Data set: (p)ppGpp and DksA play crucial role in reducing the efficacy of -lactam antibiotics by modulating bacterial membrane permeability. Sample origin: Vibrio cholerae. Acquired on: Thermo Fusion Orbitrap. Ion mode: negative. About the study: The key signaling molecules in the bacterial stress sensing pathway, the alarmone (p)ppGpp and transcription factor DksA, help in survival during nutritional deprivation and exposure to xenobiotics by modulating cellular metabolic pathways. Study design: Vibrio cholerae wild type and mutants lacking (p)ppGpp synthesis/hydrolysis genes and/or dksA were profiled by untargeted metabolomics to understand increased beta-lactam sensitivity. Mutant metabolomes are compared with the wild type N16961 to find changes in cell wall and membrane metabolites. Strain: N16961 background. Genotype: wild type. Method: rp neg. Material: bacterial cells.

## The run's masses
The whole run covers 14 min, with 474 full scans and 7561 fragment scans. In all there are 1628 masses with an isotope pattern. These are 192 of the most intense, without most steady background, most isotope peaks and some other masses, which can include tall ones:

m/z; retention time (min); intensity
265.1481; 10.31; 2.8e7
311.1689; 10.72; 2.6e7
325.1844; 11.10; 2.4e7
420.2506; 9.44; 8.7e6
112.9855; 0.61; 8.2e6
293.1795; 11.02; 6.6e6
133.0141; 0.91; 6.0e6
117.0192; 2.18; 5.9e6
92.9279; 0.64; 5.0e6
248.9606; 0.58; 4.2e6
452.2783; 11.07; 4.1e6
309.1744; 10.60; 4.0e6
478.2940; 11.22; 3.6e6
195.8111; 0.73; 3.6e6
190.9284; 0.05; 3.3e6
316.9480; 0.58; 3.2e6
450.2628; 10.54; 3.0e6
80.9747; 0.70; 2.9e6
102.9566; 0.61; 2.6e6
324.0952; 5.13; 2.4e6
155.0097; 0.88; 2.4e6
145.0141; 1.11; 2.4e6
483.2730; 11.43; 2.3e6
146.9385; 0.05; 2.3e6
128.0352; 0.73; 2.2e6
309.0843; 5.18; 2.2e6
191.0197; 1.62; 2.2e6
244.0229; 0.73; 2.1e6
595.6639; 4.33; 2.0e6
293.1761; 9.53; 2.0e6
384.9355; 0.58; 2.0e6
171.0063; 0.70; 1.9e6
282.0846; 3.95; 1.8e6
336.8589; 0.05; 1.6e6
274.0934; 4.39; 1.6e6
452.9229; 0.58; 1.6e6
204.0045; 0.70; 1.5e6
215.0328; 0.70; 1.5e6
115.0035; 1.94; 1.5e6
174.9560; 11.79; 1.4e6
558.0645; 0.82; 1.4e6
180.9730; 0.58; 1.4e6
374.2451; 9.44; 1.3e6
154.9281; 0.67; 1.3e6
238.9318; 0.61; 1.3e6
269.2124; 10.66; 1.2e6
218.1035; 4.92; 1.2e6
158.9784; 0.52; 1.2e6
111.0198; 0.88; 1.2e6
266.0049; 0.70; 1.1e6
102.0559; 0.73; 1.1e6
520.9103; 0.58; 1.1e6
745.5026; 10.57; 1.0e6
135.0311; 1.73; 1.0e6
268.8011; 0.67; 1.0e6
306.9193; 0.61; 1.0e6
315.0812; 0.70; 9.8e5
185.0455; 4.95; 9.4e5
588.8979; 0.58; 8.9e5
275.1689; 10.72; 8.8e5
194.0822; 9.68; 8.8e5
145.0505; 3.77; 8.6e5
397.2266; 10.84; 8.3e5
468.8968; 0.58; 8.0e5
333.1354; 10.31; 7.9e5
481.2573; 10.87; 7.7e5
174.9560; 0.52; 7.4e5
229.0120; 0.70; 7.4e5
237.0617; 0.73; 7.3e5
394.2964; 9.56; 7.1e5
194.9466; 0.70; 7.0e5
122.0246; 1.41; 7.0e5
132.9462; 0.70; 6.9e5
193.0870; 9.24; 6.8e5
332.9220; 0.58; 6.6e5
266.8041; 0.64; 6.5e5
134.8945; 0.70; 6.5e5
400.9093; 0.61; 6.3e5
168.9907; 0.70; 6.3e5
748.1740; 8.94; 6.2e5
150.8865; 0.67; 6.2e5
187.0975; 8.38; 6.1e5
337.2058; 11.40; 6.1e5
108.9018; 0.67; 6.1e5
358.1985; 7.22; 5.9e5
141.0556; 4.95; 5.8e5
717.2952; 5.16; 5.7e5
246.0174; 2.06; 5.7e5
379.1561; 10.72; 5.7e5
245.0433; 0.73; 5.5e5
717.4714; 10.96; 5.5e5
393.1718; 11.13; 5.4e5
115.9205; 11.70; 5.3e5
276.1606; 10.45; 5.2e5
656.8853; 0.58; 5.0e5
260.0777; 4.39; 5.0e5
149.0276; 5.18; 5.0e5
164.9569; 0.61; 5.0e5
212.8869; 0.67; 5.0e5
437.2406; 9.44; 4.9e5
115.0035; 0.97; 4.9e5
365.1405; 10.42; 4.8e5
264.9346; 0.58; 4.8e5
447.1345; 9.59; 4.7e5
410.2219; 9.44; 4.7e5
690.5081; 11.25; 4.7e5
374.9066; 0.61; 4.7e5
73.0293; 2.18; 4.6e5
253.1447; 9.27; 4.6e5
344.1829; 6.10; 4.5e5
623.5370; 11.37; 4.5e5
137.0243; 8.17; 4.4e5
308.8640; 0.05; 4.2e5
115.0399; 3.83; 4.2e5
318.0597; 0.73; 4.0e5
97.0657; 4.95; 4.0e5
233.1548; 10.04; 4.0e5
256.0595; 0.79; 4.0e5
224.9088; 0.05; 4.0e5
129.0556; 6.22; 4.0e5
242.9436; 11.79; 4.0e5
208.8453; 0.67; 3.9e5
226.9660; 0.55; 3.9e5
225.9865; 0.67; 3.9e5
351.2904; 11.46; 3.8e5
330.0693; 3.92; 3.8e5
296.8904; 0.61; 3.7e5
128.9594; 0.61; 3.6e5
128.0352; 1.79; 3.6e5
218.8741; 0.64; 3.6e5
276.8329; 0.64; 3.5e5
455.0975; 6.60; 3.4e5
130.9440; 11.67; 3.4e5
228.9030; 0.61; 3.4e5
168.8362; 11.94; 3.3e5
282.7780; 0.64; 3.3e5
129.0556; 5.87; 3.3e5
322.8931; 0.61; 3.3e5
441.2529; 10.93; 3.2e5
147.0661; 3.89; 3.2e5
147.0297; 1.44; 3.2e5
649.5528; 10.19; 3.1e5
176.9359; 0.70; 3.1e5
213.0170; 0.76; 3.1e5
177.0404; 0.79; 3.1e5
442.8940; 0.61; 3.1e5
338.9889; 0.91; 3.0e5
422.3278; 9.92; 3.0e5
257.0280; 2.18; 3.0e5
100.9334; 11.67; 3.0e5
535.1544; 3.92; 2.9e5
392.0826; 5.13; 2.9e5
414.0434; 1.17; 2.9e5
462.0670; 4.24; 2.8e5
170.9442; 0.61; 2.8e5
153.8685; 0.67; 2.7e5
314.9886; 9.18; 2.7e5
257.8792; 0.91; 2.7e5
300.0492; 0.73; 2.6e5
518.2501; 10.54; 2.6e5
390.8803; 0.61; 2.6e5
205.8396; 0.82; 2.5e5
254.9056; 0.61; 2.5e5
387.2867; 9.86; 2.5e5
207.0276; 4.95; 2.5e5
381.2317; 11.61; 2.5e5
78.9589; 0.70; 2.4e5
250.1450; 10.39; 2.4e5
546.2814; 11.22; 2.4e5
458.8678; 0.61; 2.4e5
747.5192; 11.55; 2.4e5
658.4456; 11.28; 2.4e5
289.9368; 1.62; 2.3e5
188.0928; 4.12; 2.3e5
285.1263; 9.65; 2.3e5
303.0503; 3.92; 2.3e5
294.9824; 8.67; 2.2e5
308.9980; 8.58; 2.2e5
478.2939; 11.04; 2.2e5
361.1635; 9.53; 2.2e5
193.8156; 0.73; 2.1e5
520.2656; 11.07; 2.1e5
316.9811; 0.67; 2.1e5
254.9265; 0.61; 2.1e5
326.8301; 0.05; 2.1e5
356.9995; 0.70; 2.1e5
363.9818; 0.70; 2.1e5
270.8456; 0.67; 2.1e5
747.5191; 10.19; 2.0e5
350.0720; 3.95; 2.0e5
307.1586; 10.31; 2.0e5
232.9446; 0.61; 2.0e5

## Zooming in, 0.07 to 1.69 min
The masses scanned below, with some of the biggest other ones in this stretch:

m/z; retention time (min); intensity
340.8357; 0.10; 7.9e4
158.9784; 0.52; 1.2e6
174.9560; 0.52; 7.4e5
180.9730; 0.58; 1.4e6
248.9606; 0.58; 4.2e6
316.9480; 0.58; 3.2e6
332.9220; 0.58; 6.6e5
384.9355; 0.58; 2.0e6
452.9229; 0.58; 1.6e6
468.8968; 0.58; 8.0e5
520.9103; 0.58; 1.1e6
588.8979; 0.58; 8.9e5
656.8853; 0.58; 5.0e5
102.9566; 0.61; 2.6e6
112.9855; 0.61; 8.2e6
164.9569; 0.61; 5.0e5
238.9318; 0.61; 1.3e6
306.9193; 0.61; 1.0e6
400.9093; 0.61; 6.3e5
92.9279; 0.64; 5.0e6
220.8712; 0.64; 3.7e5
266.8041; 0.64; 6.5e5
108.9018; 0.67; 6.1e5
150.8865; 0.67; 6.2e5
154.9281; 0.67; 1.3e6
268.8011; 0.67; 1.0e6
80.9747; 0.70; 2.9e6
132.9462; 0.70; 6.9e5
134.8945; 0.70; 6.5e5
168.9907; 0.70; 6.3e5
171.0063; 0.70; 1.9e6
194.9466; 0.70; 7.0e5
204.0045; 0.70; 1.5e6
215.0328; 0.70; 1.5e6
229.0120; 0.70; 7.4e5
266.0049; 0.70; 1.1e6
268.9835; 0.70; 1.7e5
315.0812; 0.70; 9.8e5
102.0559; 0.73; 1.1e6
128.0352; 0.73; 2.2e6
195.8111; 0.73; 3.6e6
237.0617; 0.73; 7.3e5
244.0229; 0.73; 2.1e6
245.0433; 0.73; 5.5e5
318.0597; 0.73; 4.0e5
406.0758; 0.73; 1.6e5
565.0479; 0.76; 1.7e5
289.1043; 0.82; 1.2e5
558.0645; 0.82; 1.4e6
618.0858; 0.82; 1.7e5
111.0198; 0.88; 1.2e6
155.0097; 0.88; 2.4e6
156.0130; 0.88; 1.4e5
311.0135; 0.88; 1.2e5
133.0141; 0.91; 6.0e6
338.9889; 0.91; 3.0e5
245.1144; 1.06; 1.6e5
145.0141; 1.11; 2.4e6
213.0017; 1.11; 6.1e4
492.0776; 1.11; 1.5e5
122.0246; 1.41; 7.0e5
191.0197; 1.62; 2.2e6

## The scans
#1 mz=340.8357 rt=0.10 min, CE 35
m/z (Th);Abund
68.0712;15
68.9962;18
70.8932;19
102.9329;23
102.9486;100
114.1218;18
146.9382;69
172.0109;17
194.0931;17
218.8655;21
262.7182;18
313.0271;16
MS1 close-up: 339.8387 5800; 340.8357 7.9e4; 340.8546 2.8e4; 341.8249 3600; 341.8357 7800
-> Likely inorganic or metal-containing ion. A better scan would help confirm this.

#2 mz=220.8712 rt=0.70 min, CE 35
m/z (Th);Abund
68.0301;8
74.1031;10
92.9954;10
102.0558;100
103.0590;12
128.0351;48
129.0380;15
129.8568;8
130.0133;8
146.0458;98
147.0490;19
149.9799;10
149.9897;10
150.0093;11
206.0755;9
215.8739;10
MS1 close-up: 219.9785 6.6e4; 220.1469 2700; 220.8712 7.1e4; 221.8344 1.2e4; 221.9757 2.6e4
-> Likely inorganic or metal-containing ion. A better scan would help confirm this.

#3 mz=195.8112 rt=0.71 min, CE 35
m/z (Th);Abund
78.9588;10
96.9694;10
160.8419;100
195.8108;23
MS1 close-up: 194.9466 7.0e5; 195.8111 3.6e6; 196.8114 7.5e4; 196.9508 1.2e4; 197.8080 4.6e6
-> Likely inorganic or metal-containing ion.

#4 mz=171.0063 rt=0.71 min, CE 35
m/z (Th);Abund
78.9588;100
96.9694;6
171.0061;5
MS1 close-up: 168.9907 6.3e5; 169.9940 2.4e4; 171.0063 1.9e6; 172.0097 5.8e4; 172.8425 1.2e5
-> Tentatively Glycerol 3-phosphate, O=P(O)(O)OCC(O)CO (C3H9O6P, [M-H]-).
Structure candidates for C3H9O6P [M-H]-, most likely first: Glycerol 3-phosphate, O=P(O)(O)OCC(O)CO 0.53; Glycerol 2-phosphate, O=P(O)(O)OC(CO)CO 0.23; none of these 0.24
Peak assignments: 78.9588 = O3P- (C3H8O3 lost); 96.9694 = H2O4P- (C3H6O2 lost); 171.0061 = C3H8O6P- precursor

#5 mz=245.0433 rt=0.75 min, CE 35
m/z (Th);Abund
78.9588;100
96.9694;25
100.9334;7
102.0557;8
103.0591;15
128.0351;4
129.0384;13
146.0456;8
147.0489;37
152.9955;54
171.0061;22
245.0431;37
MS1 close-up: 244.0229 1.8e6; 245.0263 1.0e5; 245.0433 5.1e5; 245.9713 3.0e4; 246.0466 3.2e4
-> C6H14O8P-; most likely C4H11O6P as [M+CH3COO]-. No structure assigned. This ion alone may not settle the call.
Peak assignments: 78.9588 = O3P- (C6H14O5 lost); 96.9694 = H2O4P- (C6H12O4 lost); 152.9955 = C3H6O5P- (C3H8O3 lost); 171.0061 = C3H8O6P- (C3H6O2 lost); 245.0431 = C6H14O8P- precursor

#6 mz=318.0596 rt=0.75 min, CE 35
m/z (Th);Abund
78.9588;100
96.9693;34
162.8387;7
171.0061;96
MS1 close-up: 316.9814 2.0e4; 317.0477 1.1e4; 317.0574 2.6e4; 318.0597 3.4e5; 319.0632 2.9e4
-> C8H17NO10P-; most likely C8H18NO10P as [M-H]-. No structure assigned.
Peak assignments: 78.9588 = O3P-; 96.9693 = H2O4P-; 171.0061 = C3H8O6P- (C5H9NO4 lost)

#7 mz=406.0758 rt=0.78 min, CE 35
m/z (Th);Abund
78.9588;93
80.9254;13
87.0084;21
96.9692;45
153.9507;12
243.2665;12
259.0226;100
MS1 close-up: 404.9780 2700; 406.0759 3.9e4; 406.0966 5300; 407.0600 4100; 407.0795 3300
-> Composition C11H21NO13P-; not identified further.
Peak assignments: 78.9588 = O3P-; 87.0084 = C3H3O3-; 96.9692 = H2O4P-; 259.0226 = C6H12O9P- (C5H9NO4 lost)

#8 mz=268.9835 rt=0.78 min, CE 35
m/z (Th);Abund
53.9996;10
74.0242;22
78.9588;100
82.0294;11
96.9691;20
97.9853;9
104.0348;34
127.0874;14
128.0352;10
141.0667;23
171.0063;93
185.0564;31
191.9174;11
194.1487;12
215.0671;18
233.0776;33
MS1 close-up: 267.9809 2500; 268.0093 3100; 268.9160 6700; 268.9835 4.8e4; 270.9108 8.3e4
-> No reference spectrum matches. No confident formula. Losses from the precursor: H3PO4 to 171.0063.

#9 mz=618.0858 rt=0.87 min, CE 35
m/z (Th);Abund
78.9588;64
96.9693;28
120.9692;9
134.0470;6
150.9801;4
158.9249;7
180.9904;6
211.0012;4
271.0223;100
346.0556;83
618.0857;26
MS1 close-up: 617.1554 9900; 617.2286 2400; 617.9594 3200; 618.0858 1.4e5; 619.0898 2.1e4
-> Composition C17H26N5O16P2-; not identified further. Likely class: Purine nucleotides.
Peak assignments: 78.9588 = O3P-; 96.9693 = H2O4P-; 120.9692 = C2H2O4P-; 134.0470 = C5H4N5-; 150.9801 = C3H4O5P-; 180.9904 = C4H6O6P-; 211.0012 = C5H8O7P-; 618.0857 = C17H26N5O16P2- precursor

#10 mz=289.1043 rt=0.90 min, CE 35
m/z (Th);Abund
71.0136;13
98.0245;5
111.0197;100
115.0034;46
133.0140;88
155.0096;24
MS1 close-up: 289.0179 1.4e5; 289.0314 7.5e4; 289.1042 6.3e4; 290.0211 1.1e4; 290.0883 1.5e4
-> C11H17N2O7-; most likely C11H18N2O7 as [M-H]-. No structure assigned.
Structure candidates for C11H18N2O7 [M-H]-, most likely first: N-succinyl-LL-2,6-diaminopimelic acid, NC(CCCC(NC(=O)CCC(=O)O)C(=O)O)C(=O)O 0.15; none of these 0.85
Peak assignments: 71.0136 = C3H3O2-; 98.0245 = C4H4NO2- (C7H13NO5 lost); 111.0197 = C4H3N2O2- (C7H14O5 lost); 115.0034 = C4H3O4- (C7H14N2O3 lost); 133.0140 = C4H5O5- (C7H12N2O2 lost); 155.0096 = C5H3N2O4- (C6H14O3 lost)

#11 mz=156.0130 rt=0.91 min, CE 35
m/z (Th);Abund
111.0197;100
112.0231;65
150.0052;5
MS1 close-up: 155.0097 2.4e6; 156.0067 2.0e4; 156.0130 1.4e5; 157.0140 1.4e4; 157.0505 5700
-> C5H3N2O4-; most likely C5H4N2O4 as [M-H]-. No structure assigned. The selected precursor is its M+1 isotope peak.

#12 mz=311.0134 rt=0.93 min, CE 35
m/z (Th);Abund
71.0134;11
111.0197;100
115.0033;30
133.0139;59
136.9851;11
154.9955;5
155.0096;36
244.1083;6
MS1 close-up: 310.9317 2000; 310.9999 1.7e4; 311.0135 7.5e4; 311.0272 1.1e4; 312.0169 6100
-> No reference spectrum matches. No confident formula.

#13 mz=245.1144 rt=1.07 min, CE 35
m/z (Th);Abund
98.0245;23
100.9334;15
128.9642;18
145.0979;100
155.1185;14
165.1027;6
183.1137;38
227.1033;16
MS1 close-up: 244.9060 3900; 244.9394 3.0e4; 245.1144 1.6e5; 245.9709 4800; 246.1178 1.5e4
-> C10H17N2O5-; most likely C10H18N2O5 as [M-H]-. No structure assigned.
Structure candidates for C10H18N2O5 [M-H]-, most likely first: 6-amino-2-(3-carboxypropanoylamino)hexanoic acid, NCCCCC(NC(=O)CCC(=O)O)C(=O)O 0.35; none of these 0.65
Peak assignments: 98.0245 = C4H4NO2- (C6H13NO3 lost); 145.0979 = C6H13N2O2- (C4H4O3 lost); 155.1185 = C8H15N2O- (C2H2O4 lost); 165.1027 = C9H13N2O- (CH4O4 lost); 183.1137 = C9H15N2O2- (CH2O3 lost); 227.1033 = C10H15N2O4- (H2O lost)

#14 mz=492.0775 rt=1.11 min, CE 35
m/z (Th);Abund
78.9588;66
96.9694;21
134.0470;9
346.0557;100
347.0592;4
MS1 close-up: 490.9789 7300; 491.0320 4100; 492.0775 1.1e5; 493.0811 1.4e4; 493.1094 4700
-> C15H19N5O12P-; most likely C15H20N5O12P as [M-H]-. No structure assigned. Likely class: Purine nucleotides.
Structure candidates, most likely first: Nc1ncnc2c1ncn2C1OC(COP(=O)(O)OC(=O)C(O)C(O)C(O)C=O)C(O)C1O as [M-H]- (in silico) 0.16; Nc1ncnc2c1ncn2C1OC(COP(=O)(O)OC2OC(C(=O)O)C(O)C2O)C(O)C1O as [M-H]- (in silico) 0.05; Adenylosuccinate, Nc1ncnc2c1ncn2C1OC(COP(=O)(O)OC(=O)CCC(=O)O)C(O)C1O as [M+HCOO]- 0.04; none of these 0.75
Peak assignments: 78.9588 = O3P-; 96.9694 = H2O4P-; 134.0470 = C5H4N5-; 346.0557 = C10H13N5O7P- (C5H6O5 lost)

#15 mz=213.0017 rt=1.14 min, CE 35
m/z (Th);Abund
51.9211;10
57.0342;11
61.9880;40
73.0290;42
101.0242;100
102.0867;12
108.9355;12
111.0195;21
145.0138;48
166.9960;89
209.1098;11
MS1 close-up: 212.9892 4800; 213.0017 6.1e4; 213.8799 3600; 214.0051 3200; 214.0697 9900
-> Composition C6H6NaO7-; not identified further. This ion alone may not settle the call.
Peak assignments: 57.0342 = C3H5O- (C3HNaO6 lost); 73.0290 = C3H5O2- (C3HNaO5 lost); 101.0242 = C4H5O3- (C2HNaO4 lost); 145.0138 = C5H5O5- (CHNaO2 lost); 166.9960 = C5H4NaO5- (CH2O2 lost)

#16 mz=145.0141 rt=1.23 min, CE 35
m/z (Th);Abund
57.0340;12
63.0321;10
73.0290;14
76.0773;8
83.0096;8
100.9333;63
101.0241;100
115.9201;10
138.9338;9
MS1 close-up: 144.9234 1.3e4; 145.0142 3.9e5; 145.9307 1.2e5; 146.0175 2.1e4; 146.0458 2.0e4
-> C5H5O5-; most likely C5H6O5 as [M-H]-. No structure assigned. A better scan would help confirm this.
Structure candidates for C5H6O5 [M-H]-, most likely first: Alpha-ketoglutaric acid, O=C(O)CCC(=O)C(=O)O 0.25; Acetonedicarboxylic acid, O=C(O)CC(=O)CC(=O)O 0.10; none of these 0.65
Peak assignments: 57.0340 = C3H5O- (C2O4 lost); 73.0290 = C3H5O2- (C2O3 lost); 101.0241 = C4H5O3- (CO2 lost)

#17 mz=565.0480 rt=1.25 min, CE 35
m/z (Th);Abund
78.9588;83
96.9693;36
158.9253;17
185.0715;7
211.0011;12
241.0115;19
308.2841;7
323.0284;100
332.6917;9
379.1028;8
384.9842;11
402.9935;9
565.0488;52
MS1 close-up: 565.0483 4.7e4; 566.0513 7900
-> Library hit: Uridine diphosphate glucose; C15H24N2O17P2; [M-H]-; O=c1nc(O)ccn1C1OC(COP(=O)(O)OP(=O)(O)OC2OC(CO)C(O)C(O)C2O)C(O)C1O. A positional isomer or stereoisomer could give the same spectrum. Class: Pyrimidine nucleotides.
Peak assignments: 78.9588 = O3P-; 96.9693 = H2O4P-; 211.0011 = C5H8O7P-; 241.0115 = C6H10O8P-; 323.0284 = C9H12N2O9P-; 384.9842 = C9H11N2O11P2- (C6H12O6 lost); 402.9935 = C9H13N2O12P2- (C6H10O5 lost); 565.0488 = C15H23N2O17P2- precursor

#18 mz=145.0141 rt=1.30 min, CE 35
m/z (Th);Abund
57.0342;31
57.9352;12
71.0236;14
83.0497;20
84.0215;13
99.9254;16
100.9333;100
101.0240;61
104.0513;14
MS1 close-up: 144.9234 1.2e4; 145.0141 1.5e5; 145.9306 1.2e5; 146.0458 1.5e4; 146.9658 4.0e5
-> C5H5O5-; most likely C5H6O5 as [M-H]-. No structure assigned. Some main peaks are unassigned, so the spectrum may be mixed.

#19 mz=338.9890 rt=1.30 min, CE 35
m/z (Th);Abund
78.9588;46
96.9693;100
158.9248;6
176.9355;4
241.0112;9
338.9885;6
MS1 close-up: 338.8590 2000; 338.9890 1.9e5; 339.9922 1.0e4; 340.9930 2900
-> C6H13O12P2-; most likely C6H14O12P2 as [M-H]-. No structure assigned. Likely class: Organooxygen compounds.
Peak assignments: 78.9588 = O3P-; 96.9693 = H2O4P-; 241.0112 = C6H10O8P- (H3PO4 lost); 338.9885 = C6H13O12P2- precursor

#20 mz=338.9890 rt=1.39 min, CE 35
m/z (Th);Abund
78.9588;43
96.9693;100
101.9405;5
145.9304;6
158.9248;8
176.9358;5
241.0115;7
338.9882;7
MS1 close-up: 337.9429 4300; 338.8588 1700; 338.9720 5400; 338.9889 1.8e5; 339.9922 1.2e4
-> C6H13O12P2-; most likely C6H14O12P2 as [M-H]-. No structure assigned. Likely class: Organooxygen compounds.
Peak assignments: 78.9588 = O3P-; 96.9693 = H2O4P-; 241.0115 = C6H10O8P- (H3PO4 lost); 338.9882 = C6H13O12P2- precursor

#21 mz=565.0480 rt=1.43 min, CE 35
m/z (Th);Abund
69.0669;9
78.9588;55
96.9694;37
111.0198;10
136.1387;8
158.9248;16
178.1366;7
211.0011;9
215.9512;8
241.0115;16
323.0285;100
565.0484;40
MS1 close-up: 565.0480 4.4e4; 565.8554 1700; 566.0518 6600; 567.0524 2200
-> [M-H]-, C15H24N2O17P2, O=c1nc(O)ccn1C1OC(COP(=O)(O)OP(=O)(O)OC2OC(CO)C(O)C(O)C2O)C(O)C1O, Uridine diphosphate glucose [level 2] No standard was run, so an isomer is possible. Class: Nucleosides, nucleotides, and analogues > Pyrimidine nucleotides.
Peak assignments: 78.9588 = O3P-; 96.9694 = H2O4P-; 111.0198 = C4H3N2O2-; 211.0011 = C5H8O7P-; 241.0115 = C6H10O8P-; 323.0285 = C9H12N2O9P-; 565.0484 = C15H23N2O17P2- precursor

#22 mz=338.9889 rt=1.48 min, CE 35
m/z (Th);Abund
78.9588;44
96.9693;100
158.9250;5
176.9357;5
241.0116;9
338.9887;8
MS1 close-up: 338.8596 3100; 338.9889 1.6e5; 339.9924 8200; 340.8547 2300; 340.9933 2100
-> C6H13O12P2-; most likely C6H14O12P2 as [M-H]-. No structure assigned. Likely class: Organooxygen compounds.
Peak assignments: 78.9588 = O3P-; 96.9693 = H2O4P-; 241.0116 = C6H10O8P- (H3PO4 lost); 338.9887 = C6H13O12P2- precursor

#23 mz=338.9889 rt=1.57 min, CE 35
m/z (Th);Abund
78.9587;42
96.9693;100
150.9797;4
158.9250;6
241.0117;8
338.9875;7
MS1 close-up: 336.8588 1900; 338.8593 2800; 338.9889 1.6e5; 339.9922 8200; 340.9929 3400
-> C6H13O12P2-; most likely C6H14O12P2 as [M-H]-. No structure assigned. Likely class: Organooxygen compounds.
Peak assignments: 78.9587 = O3P-; 96.9693 = H2O4P-; 150.9797 = C3H4O5P- (C3H9O7P lost); 241.0117 = C6H10O8P- (H3PO4 lost); 338.9875 = C6H13O12P2- precursor

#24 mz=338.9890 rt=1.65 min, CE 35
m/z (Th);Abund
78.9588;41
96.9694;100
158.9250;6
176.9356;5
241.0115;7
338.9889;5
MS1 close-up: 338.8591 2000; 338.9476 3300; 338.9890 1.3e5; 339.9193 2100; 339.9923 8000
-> C6H13O12P2-; most likely C6H14O12P2 as [M-H]-. No structure assigned. Likely class: Organooxygen compounds.
Peak assignments: 78.9588 = O3P-; 96.9694 = H2O4P-; 241.0115 = C6H10O8P- (H3PO4 lost); 338.9889 = C6H13O12P2- precursor

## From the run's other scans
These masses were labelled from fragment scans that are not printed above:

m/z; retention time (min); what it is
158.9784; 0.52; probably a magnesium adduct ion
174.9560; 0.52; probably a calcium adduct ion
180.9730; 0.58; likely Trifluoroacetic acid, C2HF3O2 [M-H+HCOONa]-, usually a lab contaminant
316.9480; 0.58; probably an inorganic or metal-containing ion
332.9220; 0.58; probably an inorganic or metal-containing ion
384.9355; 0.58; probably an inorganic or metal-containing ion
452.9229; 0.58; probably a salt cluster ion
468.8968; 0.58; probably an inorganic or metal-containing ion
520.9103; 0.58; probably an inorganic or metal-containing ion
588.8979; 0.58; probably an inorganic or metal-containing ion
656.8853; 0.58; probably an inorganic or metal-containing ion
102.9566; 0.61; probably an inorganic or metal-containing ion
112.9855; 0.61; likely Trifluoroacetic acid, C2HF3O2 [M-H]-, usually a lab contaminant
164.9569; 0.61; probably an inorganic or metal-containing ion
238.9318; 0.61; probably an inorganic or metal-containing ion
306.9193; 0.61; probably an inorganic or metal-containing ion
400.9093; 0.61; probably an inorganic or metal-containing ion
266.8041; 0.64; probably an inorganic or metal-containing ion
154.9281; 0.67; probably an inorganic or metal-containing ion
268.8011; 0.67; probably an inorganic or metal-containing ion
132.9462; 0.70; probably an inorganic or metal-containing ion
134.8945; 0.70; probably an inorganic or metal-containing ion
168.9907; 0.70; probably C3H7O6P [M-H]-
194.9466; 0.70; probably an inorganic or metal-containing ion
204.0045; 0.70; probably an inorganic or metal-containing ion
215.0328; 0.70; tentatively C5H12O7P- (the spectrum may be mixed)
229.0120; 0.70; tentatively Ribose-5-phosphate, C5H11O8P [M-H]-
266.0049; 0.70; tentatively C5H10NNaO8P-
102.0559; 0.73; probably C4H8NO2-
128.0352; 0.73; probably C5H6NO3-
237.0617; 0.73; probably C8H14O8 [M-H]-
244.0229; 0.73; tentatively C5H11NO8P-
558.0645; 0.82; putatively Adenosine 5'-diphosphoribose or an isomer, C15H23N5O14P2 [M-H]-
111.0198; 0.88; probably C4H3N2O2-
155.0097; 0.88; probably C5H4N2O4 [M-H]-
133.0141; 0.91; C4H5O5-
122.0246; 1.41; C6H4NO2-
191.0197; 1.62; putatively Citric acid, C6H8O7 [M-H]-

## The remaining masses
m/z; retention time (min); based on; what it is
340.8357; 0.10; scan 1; probably an inorganic or metal-containing ion
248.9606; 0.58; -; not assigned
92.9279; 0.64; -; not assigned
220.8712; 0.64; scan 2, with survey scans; probably an isotope peak of 218.8741
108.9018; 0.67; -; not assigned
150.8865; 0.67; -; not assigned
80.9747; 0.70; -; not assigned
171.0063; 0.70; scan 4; tentatively Glycerol 3-phosphate, C3H9O6P [M-H]-
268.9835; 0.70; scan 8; not assigned
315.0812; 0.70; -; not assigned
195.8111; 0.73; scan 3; probably an inorganic or metal-containing ion
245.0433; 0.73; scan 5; probably C4H11O6P [M+CH3COO]-
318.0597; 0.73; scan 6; probably C8H18NO10P [M-H]-
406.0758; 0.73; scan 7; C11H21NO13P-
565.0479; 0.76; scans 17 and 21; putatively Uridine diphosphate glucose or an isomer, C15H24N2O17P2 [M-H]-
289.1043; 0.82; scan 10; probably C11H18N2O7 [M-H]-
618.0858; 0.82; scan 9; C17H26N5O16P2-
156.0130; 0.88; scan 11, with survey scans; probably an isotope peak of 155.0097
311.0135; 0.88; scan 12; not assigned
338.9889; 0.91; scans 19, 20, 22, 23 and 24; probably C6H14O12P2 [M-H]-
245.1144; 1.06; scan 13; probably C10H18N2O5 [M-H]-
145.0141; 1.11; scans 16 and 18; probably C5H6O5 [M-H]-
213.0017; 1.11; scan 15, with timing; probably [M-H+HCOONa]- of the molecule that gives 145.0141 (C5H6O5)
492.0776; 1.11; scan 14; probably C15H20N5O12P [M-H]-

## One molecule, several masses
- At 1.11 min, 2 masses probably come from one molecule, C5H6O5: 145.0141 [M-H]- and 213.0017 [M-H+HCOONa]-.